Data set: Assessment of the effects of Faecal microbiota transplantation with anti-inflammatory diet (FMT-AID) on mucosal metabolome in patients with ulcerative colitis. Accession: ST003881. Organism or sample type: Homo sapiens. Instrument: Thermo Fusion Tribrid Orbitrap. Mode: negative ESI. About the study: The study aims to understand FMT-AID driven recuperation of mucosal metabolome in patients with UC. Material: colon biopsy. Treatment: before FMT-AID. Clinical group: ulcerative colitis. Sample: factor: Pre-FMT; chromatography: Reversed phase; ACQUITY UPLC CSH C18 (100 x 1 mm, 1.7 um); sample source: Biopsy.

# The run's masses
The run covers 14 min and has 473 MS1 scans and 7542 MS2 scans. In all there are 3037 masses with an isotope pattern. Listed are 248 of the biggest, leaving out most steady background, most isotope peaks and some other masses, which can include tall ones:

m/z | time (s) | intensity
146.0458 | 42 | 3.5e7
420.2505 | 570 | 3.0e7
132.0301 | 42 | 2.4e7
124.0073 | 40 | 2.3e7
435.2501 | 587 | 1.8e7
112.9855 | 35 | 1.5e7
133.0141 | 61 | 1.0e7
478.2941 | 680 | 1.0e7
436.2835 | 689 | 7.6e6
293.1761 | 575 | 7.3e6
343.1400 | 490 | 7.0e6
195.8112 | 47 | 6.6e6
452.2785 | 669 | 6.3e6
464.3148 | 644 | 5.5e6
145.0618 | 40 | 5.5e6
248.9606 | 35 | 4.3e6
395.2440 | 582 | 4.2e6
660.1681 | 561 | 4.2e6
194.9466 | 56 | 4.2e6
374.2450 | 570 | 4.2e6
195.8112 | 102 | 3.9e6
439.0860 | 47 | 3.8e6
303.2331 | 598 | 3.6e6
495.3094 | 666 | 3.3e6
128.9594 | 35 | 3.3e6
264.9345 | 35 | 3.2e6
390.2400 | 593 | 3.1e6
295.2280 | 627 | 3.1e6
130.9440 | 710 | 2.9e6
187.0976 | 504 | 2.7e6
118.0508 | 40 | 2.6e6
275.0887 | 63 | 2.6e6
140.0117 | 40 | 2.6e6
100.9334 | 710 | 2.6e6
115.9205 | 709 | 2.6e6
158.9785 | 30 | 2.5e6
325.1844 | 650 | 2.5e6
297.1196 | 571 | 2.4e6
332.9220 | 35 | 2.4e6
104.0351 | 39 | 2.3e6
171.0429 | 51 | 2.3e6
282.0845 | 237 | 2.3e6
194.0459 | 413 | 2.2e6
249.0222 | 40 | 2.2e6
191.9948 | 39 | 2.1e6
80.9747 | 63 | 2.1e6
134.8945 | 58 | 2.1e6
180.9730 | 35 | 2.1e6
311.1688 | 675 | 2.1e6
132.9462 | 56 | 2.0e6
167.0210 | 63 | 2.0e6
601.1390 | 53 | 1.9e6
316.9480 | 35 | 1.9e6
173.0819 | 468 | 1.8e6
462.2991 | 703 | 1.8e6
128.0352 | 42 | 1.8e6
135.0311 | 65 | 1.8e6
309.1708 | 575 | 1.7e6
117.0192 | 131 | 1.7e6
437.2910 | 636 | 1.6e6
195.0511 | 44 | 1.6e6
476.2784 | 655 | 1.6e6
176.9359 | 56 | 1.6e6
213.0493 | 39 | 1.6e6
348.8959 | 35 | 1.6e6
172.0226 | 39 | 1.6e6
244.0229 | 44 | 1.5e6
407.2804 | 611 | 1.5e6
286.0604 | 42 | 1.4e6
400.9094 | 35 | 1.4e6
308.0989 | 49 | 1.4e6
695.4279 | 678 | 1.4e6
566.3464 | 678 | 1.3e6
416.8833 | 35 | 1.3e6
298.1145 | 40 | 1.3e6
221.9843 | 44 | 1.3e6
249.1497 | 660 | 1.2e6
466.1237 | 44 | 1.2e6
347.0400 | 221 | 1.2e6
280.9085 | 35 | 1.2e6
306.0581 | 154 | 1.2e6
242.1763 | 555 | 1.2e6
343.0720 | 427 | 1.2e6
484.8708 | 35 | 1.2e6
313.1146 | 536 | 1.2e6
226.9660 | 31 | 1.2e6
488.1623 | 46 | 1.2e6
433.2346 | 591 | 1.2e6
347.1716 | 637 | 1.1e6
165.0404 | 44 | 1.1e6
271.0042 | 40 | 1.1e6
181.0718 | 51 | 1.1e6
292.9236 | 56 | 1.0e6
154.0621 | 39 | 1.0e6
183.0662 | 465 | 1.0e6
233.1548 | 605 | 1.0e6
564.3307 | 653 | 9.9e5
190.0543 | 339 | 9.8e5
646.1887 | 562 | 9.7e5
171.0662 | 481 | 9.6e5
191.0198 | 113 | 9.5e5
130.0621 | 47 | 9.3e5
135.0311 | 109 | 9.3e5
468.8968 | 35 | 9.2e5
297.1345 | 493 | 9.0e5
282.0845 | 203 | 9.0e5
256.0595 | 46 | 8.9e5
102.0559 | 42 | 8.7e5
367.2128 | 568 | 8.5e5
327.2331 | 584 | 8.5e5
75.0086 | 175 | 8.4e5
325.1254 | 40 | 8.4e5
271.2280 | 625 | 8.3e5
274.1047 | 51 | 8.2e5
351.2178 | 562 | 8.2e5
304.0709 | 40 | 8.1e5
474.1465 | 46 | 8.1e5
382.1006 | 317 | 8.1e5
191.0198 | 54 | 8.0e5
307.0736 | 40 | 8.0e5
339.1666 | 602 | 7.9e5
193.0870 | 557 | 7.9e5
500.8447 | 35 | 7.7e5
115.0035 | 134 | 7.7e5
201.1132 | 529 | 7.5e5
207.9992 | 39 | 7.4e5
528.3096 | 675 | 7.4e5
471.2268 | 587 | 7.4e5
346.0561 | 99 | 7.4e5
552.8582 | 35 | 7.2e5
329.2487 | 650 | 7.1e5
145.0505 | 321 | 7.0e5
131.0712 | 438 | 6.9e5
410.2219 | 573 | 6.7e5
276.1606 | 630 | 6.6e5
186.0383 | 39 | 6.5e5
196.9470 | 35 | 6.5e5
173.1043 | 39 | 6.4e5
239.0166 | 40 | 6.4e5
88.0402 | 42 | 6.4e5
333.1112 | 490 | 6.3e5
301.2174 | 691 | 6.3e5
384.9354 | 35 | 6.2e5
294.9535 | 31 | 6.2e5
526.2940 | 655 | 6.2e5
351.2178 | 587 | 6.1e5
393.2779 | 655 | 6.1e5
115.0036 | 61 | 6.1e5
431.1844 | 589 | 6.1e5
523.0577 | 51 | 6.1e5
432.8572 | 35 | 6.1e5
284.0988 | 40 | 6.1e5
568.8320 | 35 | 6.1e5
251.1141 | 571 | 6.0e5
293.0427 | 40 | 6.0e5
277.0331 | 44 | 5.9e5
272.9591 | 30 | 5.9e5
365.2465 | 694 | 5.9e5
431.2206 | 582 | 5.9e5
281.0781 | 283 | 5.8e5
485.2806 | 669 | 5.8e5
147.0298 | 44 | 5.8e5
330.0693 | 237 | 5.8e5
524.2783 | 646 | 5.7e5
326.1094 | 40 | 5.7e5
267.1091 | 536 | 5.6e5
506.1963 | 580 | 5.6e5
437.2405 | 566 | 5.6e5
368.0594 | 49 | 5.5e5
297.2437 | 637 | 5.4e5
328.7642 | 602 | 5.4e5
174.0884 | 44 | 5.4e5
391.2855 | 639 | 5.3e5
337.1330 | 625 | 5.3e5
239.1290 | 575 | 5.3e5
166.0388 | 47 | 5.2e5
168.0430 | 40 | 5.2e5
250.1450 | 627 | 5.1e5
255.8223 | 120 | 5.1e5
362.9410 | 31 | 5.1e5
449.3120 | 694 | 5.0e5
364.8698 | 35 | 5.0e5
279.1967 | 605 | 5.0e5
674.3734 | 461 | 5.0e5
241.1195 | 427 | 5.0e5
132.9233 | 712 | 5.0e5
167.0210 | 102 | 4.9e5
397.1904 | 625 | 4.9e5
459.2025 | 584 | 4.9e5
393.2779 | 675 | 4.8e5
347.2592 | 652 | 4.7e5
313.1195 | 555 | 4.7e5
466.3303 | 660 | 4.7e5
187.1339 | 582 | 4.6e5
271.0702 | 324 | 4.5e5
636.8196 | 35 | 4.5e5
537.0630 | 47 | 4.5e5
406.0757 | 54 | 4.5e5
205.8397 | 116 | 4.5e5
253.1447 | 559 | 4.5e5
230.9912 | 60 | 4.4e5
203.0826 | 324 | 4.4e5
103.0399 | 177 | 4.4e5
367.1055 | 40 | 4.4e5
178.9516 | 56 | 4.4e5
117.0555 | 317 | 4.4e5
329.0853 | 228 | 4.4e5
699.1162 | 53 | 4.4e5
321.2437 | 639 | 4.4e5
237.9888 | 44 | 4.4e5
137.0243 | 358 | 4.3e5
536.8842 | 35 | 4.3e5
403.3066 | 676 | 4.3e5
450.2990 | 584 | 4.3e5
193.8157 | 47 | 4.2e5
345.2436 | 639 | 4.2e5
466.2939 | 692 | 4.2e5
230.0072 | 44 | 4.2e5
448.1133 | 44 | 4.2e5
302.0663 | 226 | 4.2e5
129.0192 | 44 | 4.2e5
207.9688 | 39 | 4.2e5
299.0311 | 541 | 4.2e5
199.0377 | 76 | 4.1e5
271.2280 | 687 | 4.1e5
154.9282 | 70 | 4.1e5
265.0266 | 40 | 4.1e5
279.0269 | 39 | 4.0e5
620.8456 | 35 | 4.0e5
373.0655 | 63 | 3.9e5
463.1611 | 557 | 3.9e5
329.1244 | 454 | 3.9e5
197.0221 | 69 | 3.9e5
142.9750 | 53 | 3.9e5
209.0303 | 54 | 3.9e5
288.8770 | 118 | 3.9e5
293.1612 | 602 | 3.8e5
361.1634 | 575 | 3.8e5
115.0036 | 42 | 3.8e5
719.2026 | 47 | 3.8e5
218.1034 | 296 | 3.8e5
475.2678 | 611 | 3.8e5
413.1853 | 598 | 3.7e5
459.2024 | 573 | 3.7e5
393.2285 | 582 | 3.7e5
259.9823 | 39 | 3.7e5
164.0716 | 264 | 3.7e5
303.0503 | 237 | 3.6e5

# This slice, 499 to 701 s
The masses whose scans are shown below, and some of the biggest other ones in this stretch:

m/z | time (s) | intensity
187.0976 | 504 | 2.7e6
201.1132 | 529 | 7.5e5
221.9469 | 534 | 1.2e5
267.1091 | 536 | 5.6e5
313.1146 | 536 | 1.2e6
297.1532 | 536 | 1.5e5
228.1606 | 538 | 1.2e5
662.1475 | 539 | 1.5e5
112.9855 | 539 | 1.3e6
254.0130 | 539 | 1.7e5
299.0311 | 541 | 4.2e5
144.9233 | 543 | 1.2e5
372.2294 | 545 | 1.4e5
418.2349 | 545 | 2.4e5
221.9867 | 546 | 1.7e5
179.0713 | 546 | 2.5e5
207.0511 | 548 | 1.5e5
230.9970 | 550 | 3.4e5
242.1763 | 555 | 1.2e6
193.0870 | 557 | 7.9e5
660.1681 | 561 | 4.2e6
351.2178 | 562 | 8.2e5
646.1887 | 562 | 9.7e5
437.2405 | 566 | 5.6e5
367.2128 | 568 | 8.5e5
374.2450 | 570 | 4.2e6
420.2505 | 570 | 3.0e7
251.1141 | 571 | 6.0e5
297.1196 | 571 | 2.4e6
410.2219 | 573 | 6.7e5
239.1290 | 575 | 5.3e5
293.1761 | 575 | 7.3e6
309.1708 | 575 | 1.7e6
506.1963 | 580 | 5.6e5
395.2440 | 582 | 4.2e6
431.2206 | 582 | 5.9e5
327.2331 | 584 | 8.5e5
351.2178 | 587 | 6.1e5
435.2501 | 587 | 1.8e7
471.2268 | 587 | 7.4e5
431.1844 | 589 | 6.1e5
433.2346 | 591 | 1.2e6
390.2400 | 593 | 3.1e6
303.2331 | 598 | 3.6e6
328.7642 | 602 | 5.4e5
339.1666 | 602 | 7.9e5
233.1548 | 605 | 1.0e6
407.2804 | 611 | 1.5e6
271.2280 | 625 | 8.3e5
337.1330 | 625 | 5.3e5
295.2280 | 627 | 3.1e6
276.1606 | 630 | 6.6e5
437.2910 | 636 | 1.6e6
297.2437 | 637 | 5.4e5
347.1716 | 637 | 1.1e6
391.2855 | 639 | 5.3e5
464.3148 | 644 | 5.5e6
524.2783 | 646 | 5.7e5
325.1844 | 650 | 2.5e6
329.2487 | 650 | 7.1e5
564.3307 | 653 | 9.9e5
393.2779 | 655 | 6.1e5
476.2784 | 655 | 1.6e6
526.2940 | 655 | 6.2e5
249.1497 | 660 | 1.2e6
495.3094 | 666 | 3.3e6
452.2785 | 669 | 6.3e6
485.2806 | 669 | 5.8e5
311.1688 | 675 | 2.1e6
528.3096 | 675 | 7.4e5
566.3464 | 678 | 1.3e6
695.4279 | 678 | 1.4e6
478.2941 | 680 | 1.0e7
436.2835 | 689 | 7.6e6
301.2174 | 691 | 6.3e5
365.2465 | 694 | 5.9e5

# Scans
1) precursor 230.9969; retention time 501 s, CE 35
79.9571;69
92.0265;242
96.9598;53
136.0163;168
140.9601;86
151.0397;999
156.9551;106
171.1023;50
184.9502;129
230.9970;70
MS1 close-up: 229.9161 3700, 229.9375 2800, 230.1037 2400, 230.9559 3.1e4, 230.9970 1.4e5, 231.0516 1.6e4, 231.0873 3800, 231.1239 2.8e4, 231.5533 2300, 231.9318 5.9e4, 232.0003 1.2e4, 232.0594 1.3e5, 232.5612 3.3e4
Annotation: Likely formula C8H8O6S ([M-H]-, ion C8H7O6S-).
Assigned peaks:
- m/z 92.0265 C6H4O-•
- m/z 96.9598 HO4S- (loss of C8H6O2)
- m/z 136.0163 C7H4O3-•
- m/z 151.0397 C8H7O3- (loss of SO3)
- m/z 230.9970 precursor
Chance of each structure for C8H8O6S [M-H]-:
- methyl-4-hydroxybenzoate O-sulfate, COC(=O)c1ccc(OS(=O)(=O)O)cc1, p=27%
- Vanillin-4-sulfate, COc1cc(C=O)ccc1OS(=O)(=O)O, p=4%
- COC(=O)c1cccc(OS(=O)(=O)O)c1 (in silico), p=4%
- none of these, p=65%

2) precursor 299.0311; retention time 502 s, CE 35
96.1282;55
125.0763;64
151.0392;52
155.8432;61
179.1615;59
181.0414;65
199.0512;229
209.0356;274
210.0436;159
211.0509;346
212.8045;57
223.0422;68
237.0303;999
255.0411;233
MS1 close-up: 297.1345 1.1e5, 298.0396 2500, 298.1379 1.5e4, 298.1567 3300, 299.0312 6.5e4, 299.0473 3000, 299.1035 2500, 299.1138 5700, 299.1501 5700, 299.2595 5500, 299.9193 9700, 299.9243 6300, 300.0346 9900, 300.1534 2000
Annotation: Likely formula C14H8N2O6 ([M-H]-, ion C14H7N2O6-).
Assigned peaks:
- m/z 199.0512 C11H7N2O2- (loss of C3O4)
- m/z 211.0509 C12H7N2O2- (loss of C2O4)
- m/z 255.0411 C13H7N2O4- (loss of CO2)
Chance of each structure for C14H8N2O6 [M-H]-:
- Cinnabarinic acid, Nc1c(C(=O)O)c2nc3c(C(=O)O)cccc3oc-2cc1=O, p=50%
- none of these, p=50%

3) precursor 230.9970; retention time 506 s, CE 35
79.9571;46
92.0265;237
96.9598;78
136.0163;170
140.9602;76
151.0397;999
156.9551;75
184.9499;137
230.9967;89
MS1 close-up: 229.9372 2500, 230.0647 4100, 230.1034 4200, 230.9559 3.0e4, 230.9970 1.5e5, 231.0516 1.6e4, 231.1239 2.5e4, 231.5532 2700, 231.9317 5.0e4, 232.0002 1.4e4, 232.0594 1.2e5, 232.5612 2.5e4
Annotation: Likely formula C8H8O6S ([M-H]-, ion C8H7O6S-).
Assigned peaks:
- m/z 92.0265 C6H4O-•
- m/z 96.9598 HO4S- (loss of C8H6O2)
- m/z 136.0163 C7H4O3-•
- m/z 151.0397 C8H7O3- (loss of SO3)
- m/z 230.9967 precursor
Chance of each structure for C8H8O6S [M-H]-:
- methyl-4-hydroxybenzoate O-sulfate, COC(=O)c1ccc(OS(=O)(=O)O)cc1, p=27%
- Vanillin-4-sulfate, COc1cc(C=O)ccc1OS(=O)(=O)O, p=4%
- COC(=O)c1cccc(OS(=O)(=O)O)c1 (in silico), p=4%
- none of these, p=65%

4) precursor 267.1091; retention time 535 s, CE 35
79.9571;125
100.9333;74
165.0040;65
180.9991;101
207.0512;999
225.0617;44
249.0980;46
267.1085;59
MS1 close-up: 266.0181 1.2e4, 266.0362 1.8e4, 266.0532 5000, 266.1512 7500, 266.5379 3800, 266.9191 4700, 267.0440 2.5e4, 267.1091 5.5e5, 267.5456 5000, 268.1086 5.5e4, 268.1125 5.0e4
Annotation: Tentative formulas, best first: C11H23O3S2- 0.24. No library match.

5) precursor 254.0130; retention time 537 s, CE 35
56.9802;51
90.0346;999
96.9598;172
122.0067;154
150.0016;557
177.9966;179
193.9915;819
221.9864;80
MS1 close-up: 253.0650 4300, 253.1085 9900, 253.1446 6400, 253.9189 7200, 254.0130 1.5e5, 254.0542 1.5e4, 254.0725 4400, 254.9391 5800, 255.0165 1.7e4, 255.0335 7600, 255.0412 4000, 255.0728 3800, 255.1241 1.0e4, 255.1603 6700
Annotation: Ion formula C10H8NO5S-; adduct and structure open.
Assigned peaks:
- m/z 56.9802 C2HS- (loss of C8H7NO5)
- m/z 90.0346 C6H4N- (loss of C4H4O5S)
- m/z 96.9598 HO4S- (loss of C10H7NO)
- m/z 122.0067 C6H4NS- (loss of C4H4O5)
- m/z 150.0016 C7H4NOS- (loss of C3H4O4)

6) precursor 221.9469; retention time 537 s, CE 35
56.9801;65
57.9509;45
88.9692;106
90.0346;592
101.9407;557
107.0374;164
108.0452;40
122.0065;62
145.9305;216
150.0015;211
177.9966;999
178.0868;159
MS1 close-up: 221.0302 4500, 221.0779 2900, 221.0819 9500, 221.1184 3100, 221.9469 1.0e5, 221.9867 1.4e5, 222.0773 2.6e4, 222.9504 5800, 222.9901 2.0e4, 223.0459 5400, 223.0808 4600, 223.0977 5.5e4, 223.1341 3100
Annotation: Reads as inorganic or metal-containing ion. A better scan would help confirm this. The spectrum may be mixed.

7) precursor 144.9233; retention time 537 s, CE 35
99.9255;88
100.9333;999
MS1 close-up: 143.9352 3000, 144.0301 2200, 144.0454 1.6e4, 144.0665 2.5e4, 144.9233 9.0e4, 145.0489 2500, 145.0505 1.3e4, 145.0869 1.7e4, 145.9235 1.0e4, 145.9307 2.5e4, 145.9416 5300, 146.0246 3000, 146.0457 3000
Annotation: Reads as inorganic or metal-containing ion.

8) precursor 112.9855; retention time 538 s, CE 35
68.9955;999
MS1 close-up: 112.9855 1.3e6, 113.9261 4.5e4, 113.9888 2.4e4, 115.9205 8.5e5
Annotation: [M-H]- of C2HF3O2, probably Trifluoroacetic acid, O=C(O)C(F)(F)F.
Assigned peaks:
- m/z 68.9955 CF3- (loss of CO2)
Chance of each structure for C2HF3O2 [M-H]-:
- Trifluoroacetic acid, O=C(O)C(F)(F)F, p=81%
- none of these, p=19%

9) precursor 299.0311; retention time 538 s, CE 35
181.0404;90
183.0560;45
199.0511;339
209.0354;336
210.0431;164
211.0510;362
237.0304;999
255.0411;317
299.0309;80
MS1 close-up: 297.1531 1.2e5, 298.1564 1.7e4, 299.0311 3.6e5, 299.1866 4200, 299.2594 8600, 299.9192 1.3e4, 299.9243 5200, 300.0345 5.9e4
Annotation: [M-H]- of C14H8N2O6; best candidate, uncertain: Cinnabarinic acid, Nc1c(C(=O)O)c2nc3c(C(=O)O)cccc3oc-2cc1=O.
Assigned peaks:
- m/z 183.0560 C11H7N2O- (loss of C3O5)
- m/z 199.0511 C11H7N2O2- (loss of C3O4)
- m/z 211.0510 C12H7N2O2- (loss of C2O4)
- m/z 255.0411 C13H7N2O4- (loss of CO2)
- m/z 299.0309 precursor
Chance of each structure for C14H8N2O6 [M-H]-:
- Cinnabarinic acid, Nc1c(C(=O)O)c2nc3c(C(=O)O)cccc3oc-2cc1=O, p=51%
- none of these, p=49%

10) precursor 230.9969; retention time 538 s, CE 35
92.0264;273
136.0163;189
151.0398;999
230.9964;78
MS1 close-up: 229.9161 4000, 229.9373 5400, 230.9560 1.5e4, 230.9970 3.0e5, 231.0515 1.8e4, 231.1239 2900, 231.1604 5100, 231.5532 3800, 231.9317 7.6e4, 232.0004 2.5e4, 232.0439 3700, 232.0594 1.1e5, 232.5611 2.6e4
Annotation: Likely formula C8H8O6S ([M-H]-, ion C8H7O6S-).
Assigned peaks:
- m/z 92.0264 C6H4O-•
- m/z 136.0163 C7H4O3-•
- m/z 151.0398 C8H7O3- (loss of SO3)
- m/z 230.9964 precursor
Chance of each structure for C8H8O6S [M-H]-:
- methyl-4-hydroxybenzoate O-sulfate, COC(=O)c1ccc(OS(=O)(=O)O)cc1, p=27%
- Vanillin-4-sulfate, COc1cc(C=O)ccc1OS(=O)(=O)O, p=4%
- COC(=O)c1cccc(OS(=O)(=O)O)c1 (in silico), p=4%
- none of these, p=65%

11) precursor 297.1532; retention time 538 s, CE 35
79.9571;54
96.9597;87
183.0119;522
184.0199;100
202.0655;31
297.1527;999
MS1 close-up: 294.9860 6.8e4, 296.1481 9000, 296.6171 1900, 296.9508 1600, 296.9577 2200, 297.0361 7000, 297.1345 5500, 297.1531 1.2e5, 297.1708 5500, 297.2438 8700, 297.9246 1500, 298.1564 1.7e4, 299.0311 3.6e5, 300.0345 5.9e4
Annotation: Likely formula C16H26O3S ([M-H]-, ion C16H25O3S-).
Assigned peaks:
- m/z 183.0119 C8H7O3S- (loss of C8H18)
- m/z 184.0199 C8H8O3S-•
- m/z 297.1527 precursor
Chance of each structure for C16H26O3S [M-H]-:
- 4-decan-3-ylbenzenesulfonic acid, CCCCCCCC(CC)c1ccc(S(=O)(=O)O)cc1, p=18%
- 4-decan-2-ylbenzenesulfonic acid, CCCCCCCCC(C)c1ccc(S(=O)(=O)O)cc1, p=7%
- 4-decylbenzenesulfonic acid, CCCCCCCCCCc1ccc(S(=O)(=O)O)cc1, p=5%
- 4-decan-5-ylbenzenesulfonic acid, CCCCCC(CCCC)c1ccc(S(=O)(=O)O)cc1, p=4%
- C10-LAS, CCCCCCC(CCC)c1ccc(S(=O)(=O)O)cc1, p=4%
- none of these, p=62%

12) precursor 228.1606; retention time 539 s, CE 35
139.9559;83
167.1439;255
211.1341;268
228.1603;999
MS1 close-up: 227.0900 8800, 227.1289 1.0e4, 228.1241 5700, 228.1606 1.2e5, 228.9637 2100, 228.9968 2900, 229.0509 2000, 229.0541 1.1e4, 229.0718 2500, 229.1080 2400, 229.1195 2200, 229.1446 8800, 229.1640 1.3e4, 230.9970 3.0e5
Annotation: Ion formula C12H22NO3-; adduct and structure open.
Assigned peaks:
- m/z 167.1439 C11H19O- (loss of CH3NO2)
- m/z 211.1341 C12H19O3- (loss of NH3)
- m/z 228.1603 precursor

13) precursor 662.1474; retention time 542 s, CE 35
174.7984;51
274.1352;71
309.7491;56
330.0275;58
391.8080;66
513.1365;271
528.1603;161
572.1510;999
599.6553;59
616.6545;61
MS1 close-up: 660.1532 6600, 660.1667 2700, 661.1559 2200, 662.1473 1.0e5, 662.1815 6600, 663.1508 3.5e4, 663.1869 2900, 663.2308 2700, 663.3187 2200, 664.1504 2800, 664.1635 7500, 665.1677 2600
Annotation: Formula: undetermined. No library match.

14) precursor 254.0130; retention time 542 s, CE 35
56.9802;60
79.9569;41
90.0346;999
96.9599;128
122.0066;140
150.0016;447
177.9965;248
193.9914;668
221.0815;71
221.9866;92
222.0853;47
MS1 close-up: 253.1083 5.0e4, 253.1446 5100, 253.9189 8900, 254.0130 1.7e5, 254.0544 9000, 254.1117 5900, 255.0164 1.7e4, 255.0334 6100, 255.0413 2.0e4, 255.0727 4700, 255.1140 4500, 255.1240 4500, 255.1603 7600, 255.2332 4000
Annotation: Ion formula C10H8NO5S-; adduct and structure open.
Assigned peaks:
- m/z 56.9802 C2HS- (loss of C8H7NO5)
- m/z 90.0346 C6H4N- (loss of C4H4O5S)
- m/z 96.9599 HO4S- (loss of C10H7NO)
- m/z 122.0066 C6H4NS- (loss of C4H4O5)
- m/z 150.0016 C7H4NOS- (loss of C3H4O4)

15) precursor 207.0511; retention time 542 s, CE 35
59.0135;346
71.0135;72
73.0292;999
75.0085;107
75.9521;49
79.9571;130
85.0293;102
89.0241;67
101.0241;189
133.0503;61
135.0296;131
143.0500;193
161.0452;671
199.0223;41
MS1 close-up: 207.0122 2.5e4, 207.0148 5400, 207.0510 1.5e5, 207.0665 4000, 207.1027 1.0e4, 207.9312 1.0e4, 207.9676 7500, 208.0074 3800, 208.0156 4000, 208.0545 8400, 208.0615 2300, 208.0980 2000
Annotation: Ion formula C7H11O7-; adduct and structure open.
Assigned peaks:
- m/z 59.0135 C2H3O2- (loss of C5H8O5)
- m/z 71.0135 C3H3O2- (loss of C4H8O5)
- m/z 73.0292 C3H5O2- (loss of C4H6O5)
- m/z 75.0085 C2H3O3- (loss of C5H8O4)
- m/z 85.0293 C4H5O2- (loss of C3H6O5)
- m/z 89.0241 C3H5O3- (loss of C4H6O4)
- m/z 101.0241 C4H5O3- (loss of C3H6O4)
- m/z 133.0503 C5H9O4- (loss of C2H2O3)
- m/z 135.0296 C4H7O5- (loss of C3H4O2)
- m/z 161.0452 C6H9O5- (loss of CH2O2)

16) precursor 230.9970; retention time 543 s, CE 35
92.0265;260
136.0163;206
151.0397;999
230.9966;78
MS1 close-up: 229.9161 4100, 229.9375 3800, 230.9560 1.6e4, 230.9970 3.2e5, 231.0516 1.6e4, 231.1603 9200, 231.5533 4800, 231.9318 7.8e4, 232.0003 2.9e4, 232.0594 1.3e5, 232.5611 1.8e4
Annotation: Likely formula C8H8O6S ([M-H]-, ion C8H7O6S-).
Assigned peaks:
- m/z 92.0265 C6H4O-•
- m/z 136.0163 C7H4O3-•
- m/z 151.0397 C8H7O3- (loss of SO3)
- m/z 230.9966 precursor
Chance of each structure for C8H8O6S [M-H]-:
- methyl-4-hydroxybenzoate O-sulfate, COC(=O)c1ccc(OS(=O)(=O)O)cc1, p=49%
- Vanillin-4-sulfate, COc1cc(C=O)ccc1OS(=O)(=O)O, p=4%
- COC(=O)c1cccc(OS(=O)(=O)O)c1 (in silico), p=3%
- none of these, p=44%

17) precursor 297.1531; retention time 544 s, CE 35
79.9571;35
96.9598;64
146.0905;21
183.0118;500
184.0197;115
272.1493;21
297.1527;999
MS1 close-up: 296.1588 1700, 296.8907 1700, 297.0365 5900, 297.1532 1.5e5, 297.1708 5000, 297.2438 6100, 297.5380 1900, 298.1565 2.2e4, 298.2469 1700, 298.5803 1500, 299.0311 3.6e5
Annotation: Likely formula C16H26O3S ([M-H]-, ion C16H25O3S-).
Assigned peaks:
- m/z 183.0118 C8H7O3S- (loss of C8H18)
- m/z 184.0197 C8H8O3S-•
- m/z 297.1527 precursor
Chance of each structure for C16H26O3S [M-H]-:
- 4-decan-3-ylbenzenesulfonic acid, CCCCCCCC(CC)c1ccc(S(=O)(=O)O)cc1, p=18%
- 4-decan-2-ylbenzenesulfonic acid, CCCCCCCCC(C)c1ccc(S(=O)(=O)O)cc1, p=7%
- 4-decylbenzenesulfonic acid, CCCCCCCCCCc1ccc(S(=O)(=O)O)cc1, p=5%
- 4-decan-5-ylbenzenesulfonic acid, CCCCCC(CCCC)c1ccc(S(=O)(=O)O)cc1, p=4%
- C10-LAS, CCCCCCC(CCC)c1ccc(S(=O)(=O)O)cc1, p=4%
- none of these, p=62%

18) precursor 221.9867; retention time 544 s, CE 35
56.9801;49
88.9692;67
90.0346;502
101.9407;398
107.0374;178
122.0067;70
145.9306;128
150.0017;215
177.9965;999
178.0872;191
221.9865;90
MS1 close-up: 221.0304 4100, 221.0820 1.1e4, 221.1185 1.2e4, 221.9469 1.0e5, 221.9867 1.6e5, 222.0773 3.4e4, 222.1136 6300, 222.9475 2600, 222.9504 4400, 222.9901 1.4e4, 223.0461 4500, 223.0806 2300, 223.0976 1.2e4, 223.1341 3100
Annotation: Likely formula C9H5NO4S ([M-H]-, ion C9H4NO4S-).
Assigned peaks:
- m/z 90.0346 C6H4N- (loss of C3O4S)
- m/z 122.0067 C6H4NS- (loss of C3O4)
- m/z 150.0017 C7H4NOS- (loss of C2O3)
- m/z 221.9865 precursor

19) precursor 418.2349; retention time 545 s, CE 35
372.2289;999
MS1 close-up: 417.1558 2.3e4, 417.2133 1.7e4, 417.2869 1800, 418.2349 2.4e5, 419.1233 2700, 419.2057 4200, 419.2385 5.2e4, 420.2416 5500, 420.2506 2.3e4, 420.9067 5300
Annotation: Ion formula probably C22H32N3O5-.
Assigned peaks:
- m/z 372.2289 C21H30N3O3- (loss of CH2O2)

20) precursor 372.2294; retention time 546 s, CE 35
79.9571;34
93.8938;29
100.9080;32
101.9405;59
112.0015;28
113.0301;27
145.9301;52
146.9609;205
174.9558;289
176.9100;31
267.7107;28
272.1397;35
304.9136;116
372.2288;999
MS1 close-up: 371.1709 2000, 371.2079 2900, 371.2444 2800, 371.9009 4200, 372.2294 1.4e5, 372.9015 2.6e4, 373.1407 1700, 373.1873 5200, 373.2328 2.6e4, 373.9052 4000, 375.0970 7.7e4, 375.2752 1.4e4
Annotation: Elutes with scan 19, which has this ion among its fragments, so it may be a piece broken off in the ion source. Going by this scan only: Ion formula probably C21H30N3O3-. Another ion of the same compound would help confirm this.

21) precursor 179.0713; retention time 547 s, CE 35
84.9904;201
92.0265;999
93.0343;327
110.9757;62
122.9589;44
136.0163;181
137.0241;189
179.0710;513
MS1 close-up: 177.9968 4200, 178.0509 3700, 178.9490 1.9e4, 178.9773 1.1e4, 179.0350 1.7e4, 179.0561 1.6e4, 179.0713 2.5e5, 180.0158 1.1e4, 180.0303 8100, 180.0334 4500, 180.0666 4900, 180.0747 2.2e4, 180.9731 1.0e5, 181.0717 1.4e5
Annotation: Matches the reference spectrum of Propylparaben. Formula C10H12O3, ion [M-H]-, structure CCCOC(=O)c1ccc(O)cc1.
Assigned peaks:
- m/z 92.0265 C6H4O-•
- m/z 93.0343 C6H5O- (loss of C4H6O2)
- m/z 136.0163 C7H4O3-•
- m/z 137.0241 C7H5O3- (loss of C3H6)
- m/z 179.0710 precursor

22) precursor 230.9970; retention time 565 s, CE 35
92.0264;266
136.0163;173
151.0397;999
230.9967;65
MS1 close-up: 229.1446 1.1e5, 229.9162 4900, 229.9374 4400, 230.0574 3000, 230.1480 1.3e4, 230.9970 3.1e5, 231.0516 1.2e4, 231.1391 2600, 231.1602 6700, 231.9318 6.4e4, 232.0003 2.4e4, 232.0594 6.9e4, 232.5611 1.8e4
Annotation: Likely formula C8H8O6S ([M-H]-, ion C8H7O6S-).
Assigned peaks:
- m/z 92.0264 C6H4O-•
- m/z 136.0163 C7H4O3-•
- m/z 151.0397 C8H7O3- (loss of SO3)
- m/z 230.9967 precursor
Chance of each structure for C8H8O6S [M-H]-:
- methyl-4-hydroxybenzoate O-sulfate, COC(=O)c1ccc(OS(=O)(=O)O)cc1, p=49%
- Vanillin-4-sulfate, COc1cc(C=O)ccc1OS(=O)(=O)O, p=4%
- COC(=O)c1cccc(OS(=O)(=O)O)c1 (in silico), p=3%
- none of these, p=44%

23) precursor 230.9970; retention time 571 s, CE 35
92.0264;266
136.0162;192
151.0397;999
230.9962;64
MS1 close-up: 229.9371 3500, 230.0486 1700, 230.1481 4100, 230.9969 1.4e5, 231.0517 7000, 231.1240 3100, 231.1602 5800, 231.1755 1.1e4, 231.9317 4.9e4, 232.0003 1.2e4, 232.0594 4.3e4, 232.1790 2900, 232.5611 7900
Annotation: Likely formula C8H8O6S ([M-H]-, ion C8H7O6S-).
Assigned peaks:
- m/z 92.0264 C6H4O-•
- m/z 136.0162 C7H4O3-•
- m/z 151.0397 C8H7O3- (loss of SO3)
- m/z 230.9962 precursor
Chance of each structure for C8H8O6S [M-H]-:
- methyl-4-hydroxybenzoate O-sulfate, COC(=O)c1ccc(OS(=O)(=O)O)cc1, p=49%
- Vanillin-4-sulfate, COc1cc(C=O)ccc1OS(=O)(=O)O, p=4%
- COC(=O)c1cccc(OS(=O)(=O)O)c1 (in silico), p=3%
- none of these, p=44%

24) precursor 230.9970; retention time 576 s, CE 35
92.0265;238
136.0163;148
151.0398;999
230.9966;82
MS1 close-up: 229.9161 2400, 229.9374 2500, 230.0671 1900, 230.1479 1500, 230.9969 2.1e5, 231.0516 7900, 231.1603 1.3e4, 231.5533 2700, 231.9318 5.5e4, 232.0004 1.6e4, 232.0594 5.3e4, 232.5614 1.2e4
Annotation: Likely formula C8H8O6S ([M-H]-, ion C8H7O6S-).
Assigned peaks:
- m/z 92.0265 C6H4O-•
- m/z 136.0163 C7H4O3-•
- m/z 151.0398 C8H7O3- (loss of SO3)
- m/z 230.9966 precursor
Chance of each structure for C8H8O6S [M-H]-:
- methyl-4-hydroxybenzoate O-sulfate, COC(=O)c1ccc(OS(=O)(=O)O)cc1, p=49%
- Vanillin-4-sulfate, COc1cc(C=O)ccc1OS(=O)(=O)O, p=4%
- COC(=O)c1cccc(OS(=O)(=O)O)c1 (in silico), p=3%
- none of these, p=44%

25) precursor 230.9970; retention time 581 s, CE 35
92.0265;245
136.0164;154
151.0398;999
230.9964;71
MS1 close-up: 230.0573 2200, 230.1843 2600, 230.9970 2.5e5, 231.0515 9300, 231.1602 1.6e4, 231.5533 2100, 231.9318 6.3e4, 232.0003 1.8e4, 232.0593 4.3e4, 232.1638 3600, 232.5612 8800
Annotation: Likely formula C8H8O6S ([M-H]-, ion C8H7O6S-).
Assigned peaks:
- m/z 92.0265 C6H4O-•
- m/z 136.0164 C7H4O3-•
- m/z 151.0398 C8H7O3- (loss of SO3)
- m/z 230.9964 precursor
Chance of each structure for C8H8O6S [M-H]-:
- methyl-4-hydroxybenzoate O-sulfate, COC(=O)c1ccc(OS(=O)(=O)O)cc1, p=49%
- Vanillin-4-sulfate, COc1cc(C=O)ccc1OS(=O)(=O)O, p=4%
- COC(=O)c1cccc(OS(=O)(=O)O)c1 (in silico), p=3%
- none of these, p=44%

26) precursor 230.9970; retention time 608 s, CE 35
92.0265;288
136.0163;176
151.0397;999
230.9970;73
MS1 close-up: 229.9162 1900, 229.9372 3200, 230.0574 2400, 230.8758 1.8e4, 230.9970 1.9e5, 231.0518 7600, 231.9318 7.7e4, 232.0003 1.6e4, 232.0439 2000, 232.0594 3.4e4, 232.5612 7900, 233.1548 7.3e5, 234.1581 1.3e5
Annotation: Likely formula C8H8O6S ([M-H]-, ion C8H7O6S-).
Assigned peaks:
- m/z 92.0265 C6H4O-•
- m/z 136.0163 C7H4O3-•
- m/z 151.0397 C8H7O3- (loss of SO3)
- m/z 230.9970 precursor
Chance of each structure for C8H8O6S [M-H]-:
- methyl-4-hydroxybenzoate O-sulfate, COC(=O)c1ccc(OS(=O)(=O)O)cc1, p=49%
- Vanillin-4-sulfate, COc1cc(C=O)ccc1OS(=O)(=O)O, p=4%
- COC(=O)c1cccc(OS(=O)(=O)O)c1 (in silico), p=3%
- none of these, p=44%

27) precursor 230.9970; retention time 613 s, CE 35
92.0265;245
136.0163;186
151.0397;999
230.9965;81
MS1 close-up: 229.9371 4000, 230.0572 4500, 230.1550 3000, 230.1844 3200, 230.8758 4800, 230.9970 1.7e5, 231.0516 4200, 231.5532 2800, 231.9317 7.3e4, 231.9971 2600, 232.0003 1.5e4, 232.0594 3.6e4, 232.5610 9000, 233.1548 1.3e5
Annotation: Likely formula C8H8O6S ([M-H]-, ion C8H7O6S-).
Assigned peaks:
- m/z 92.0265 C6H4O-•
- m/z 136.0163 C7H4O3-•
- m/z 151.0397 C8H7O3- (loss of SO3)
- m/z 230.9965 precursor
Chance of each structure for C8H8O6S [M-H]-:
- methyl-4-hydroxybenzoate O-sulfate, COC(=O)c1ccc(OS(=O)(=O)O)cc1, p=49%
- Vanillin-4-sulfate, COc1cc(C=O)ccc1OS(=O)(=O)O, p=4%
- COC(=O)c1cccc(OS(=O)(=O)O)c1 (in silico), p=3%
- none of these, p=44%

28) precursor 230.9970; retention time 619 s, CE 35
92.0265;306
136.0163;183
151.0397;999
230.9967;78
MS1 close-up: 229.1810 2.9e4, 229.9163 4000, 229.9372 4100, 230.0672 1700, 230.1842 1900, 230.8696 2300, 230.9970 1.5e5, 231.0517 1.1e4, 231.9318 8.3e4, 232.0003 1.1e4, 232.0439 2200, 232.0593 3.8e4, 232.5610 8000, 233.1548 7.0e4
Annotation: Likely formula C8H8O6S ([M-H]-, ion C8H7O6S-).
Assigned peaks:
- m/z 92.0265 C6H4O-•
- m/z 136.0163 C7H4O3-•
- m/z 151.0397 C8H7O3- (loss of SO3)
- m/z 230.9967 precursor
Chance of each structure for C8H8O6S [M-H]-:
- methyl-4-hydroxybenzoate O-sulfate, COC(=O)c1ccc(OS(=O)(=O)O)cc1, p=49%
- Vanillin-4-sulfate, COc1cc(C=O)ccc1OS(=O)(=O)O, p=4%
- COC(=O)c1cccc(OS(=O)(=O)O)c1 (in silico), p=3%
- none of these, p=44%

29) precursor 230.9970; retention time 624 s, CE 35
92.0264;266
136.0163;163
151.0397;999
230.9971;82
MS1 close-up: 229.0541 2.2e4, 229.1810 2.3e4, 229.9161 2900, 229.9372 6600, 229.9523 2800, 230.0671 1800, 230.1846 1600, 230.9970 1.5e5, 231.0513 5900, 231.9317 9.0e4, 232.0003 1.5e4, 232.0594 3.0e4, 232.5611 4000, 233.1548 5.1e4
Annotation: Likely formula C8H8O6S ([M-H]-, ion C8H7O6S-).
Assigned peaks:
- m/z 92.0264 C6H4O-•
- m/z 136.0163 C7H4O3-•
- m/z 151.0397 C8H7O3- (loss of SO3)
- m/z 230.9971 precursor
Chance of each structure for C8H8O6S [M-H]-:
- methyl-4-hydroxybenzoate O-sulfate, COC(=O)c1ccc(OS(=O)(=O)O)cc1, p=49%
- Vanillin-4-sulfate, COc1cc(C=O)ccc1OS(=O)(=O)O, p=4%
- COC(=O)c1cccc(OS(=O)(=O)O)c1 (in silico), p=3%
- none of these, p=44%

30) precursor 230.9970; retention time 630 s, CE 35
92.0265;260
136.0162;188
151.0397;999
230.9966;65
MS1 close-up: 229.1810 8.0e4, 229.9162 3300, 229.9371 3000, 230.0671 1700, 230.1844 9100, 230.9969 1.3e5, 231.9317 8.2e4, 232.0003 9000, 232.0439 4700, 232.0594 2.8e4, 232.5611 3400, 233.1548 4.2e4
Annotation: Likely formula C8H8O6S ([M-H]-, ion C8H7O6S-).
Assigned peaks:
- m/z 92.0265 C6H4O-•
- m/z 136.0162 C7H4O3-•
- m/z 151.0397 C8H7O3- (loss of SO3)
- m/z 230.9966 precursor
Chance of each structure for C8H8O6S [M-H]-:
- methyl-4-hydroxybenzoate O-sulfate, COC(=O)c1ccc(OS(=O)(=O)O)cc1, p=49%
- Vanillin-4-sulfate, COc1cc(C=O)ccc1OS(=O)(=O)O, p=4%
- COC(=O)c1cccc(OS(=O)(=O)O)c1 (in silico), p=3%
- none of these, p=44%

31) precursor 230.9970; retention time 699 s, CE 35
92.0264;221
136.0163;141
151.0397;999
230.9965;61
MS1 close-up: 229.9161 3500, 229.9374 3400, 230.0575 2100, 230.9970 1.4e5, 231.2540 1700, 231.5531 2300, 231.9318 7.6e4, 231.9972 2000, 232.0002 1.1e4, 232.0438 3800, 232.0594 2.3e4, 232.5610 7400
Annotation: Likely formula C8H8O6S ([M-H]-, ion C8H7O6S-).
Assigned peaks:
- m/z 92.0264 C6H4O-•
- m/z 136.0163 C7H4O3-•
- m/z 151.0397 C8H7O3- (loss of SO3)
- m/z 230.9965 precursor
Chance of each structure for C8H8O6S [M-H]-:
- methyl-4-hydroxybenzoate O-sulfate, COC(=O)c1ccc(OS(=O)(=O)O)cc1, p=49%
- Vanillin-4-sulfate, COc1cc(C=O)ccc1OS(=O)(=O)O, p=4%
- COC(=O)c1cccc(OS(=O)(=O)O)c1 (in silico), p=3%
- none of these, p=44%

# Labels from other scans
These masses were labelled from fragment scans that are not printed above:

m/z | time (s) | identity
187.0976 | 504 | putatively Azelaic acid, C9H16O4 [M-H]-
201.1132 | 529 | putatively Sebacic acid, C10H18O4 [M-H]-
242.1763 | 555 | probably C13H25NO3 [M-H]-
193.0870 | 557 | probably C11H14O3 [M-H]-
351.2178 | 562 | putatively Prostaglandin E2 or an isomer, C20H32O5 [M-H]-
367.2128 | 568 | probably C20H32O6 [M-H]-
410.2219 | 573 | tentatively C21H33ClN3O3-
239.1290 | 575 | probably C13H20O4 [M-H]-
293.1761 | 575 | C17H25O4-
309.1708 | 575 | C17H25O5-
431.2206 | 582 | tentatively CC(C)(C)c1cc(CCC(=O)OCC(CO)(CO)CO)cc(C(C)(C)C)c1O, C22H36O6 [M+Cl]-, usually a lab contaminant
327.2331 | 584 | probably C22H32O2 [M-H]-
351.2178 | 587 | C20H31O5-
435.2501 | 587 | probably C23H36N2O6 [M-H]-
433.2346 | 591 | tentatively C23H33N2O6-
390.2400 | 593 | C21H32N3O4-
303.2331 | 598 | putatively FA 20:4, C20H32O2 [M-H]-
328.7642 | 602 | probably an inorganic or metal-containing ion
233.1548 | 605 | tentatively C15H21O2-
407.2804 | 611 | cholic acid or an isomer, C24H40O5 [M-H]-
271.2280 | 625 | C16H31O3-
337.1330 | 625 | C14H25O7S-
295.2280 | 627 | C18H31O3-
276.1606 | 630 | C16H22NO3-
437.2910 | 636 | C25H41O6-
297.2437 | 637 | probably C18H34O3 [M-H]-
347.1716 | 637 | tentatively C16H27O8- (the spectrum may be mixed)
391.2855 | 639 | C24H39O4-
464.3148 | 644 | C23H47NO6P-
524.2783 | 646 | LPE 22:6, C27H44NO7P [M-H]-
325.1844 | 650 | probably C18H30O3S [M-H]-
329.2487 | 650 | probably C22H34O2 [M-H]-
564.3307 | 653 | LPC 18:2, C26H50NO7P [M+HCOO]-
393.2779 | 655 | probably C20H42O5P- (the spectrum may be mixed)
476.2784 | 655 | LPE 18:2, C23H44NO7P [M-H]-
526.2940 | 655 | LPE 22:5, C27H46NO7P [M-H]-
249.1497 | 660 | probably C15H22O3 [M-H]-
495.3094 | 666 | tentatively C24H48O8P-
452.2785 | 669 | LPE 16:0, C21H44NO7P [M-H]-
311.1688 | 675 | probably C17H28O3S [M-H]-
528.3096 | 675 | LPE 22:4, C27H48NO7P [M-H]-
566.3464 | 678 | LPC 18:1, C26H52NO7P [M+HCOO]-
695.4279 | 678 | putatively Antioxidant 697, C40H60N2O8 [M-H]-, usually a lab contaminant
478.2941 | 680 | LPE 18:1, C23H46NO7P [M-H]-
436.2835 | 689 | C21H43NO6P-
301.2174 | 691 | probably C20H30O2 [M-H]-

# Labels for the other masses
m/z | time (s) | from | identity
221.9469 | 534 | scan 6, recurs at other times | probably an inorganic or metal-containing ion (perhaps background, or a peak's tail)
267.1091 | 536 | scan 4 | unassigned
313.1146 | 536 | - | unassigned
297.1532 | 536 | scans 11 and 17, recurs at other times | probably C16H26O3S [M-H]- (perhaps background, or a peak's tail)
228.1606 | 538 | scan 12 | C12H22NO3-
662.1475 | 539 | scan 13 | unassigned
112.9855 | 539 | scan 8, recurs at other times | likely Trifluoroacetic acid, C2HF3O2 [M-H]-, usually a lab contaminant (perhaps background, or a peak's tail)
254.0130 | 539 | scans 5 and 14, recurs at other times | C10H8NO5S- (perhaps background, or a peak's tail)
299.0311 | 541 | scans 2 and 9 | tentatively Cinnabarinic acid, C14H8N2O6 [M-H]-
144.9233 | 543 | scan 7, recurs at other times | probably an inorganic or metal-containing ion (perhaps background, or a peak's tail)
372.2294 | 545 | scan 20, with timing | C21H30N3O3-, probably an in-source fragment of the molecule that gives 418.2349 (tentatively C22H32N3O5-)
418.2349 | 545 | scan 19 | tentatively C22H32N3O5-
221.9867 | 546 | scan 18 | probably C9H5NO4S [M-H]-
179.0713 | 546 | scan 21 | putatively Propylparaben, C10H12O3 [M-H]-
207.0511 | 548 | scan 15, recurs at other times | C7H11O7- (perhaps background, or a peak's tail)
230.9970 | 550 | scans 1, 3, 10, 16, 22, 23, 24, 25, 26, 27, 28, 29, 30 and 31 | probably C8H8O6S [M-H]-
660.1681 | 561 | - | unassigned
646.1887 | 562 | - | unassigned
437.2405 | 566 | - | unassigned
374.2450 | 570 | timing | probably [M-H]- of the molecule that gives 410.2219 (tentatively C21H33N3O3)
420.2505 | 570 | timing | probably [M+HCOO]- of the molecule that gives 410.2219 (tentatively C21H33N3O3)
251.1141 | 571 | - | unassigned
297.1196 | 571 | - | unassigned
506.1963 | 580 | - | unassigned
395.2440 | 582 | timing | probably [M-H]- of the molecule that gives 431.2206 (C22H36O6), usually a lab contaminant
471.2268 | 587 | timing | probably [M+Cl]- of the molecule that gives 435.2501 (C23H36N2O6)
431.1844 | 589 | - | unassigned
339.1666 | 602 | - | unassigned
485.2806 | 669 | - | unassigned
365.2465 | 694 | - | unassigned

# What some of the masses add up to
- At 573 s, 3 masses probably come from one molecule, C21H33N3O3: 410.2219 [M+Cl]-, 374.2450 [M-H]- and 420.2505 [M+HCOO]-.
- At 582 s, 2 masses probably come from one molecule, tentatively CC(C)(C)c1cc(CCC(=O)OCC(CO)(CO)CO)cc(C(C)(C)C)c1O (C22H36O6), usually a lab contaminant: 431.2206 [M+Cl]- and 395.2440 [M-H]-.
- At 587 s, 2 masses probably come from one molecule, C23H36N2O6: 435.2501 [M-H]- and 471.2268 [M+Cl]-.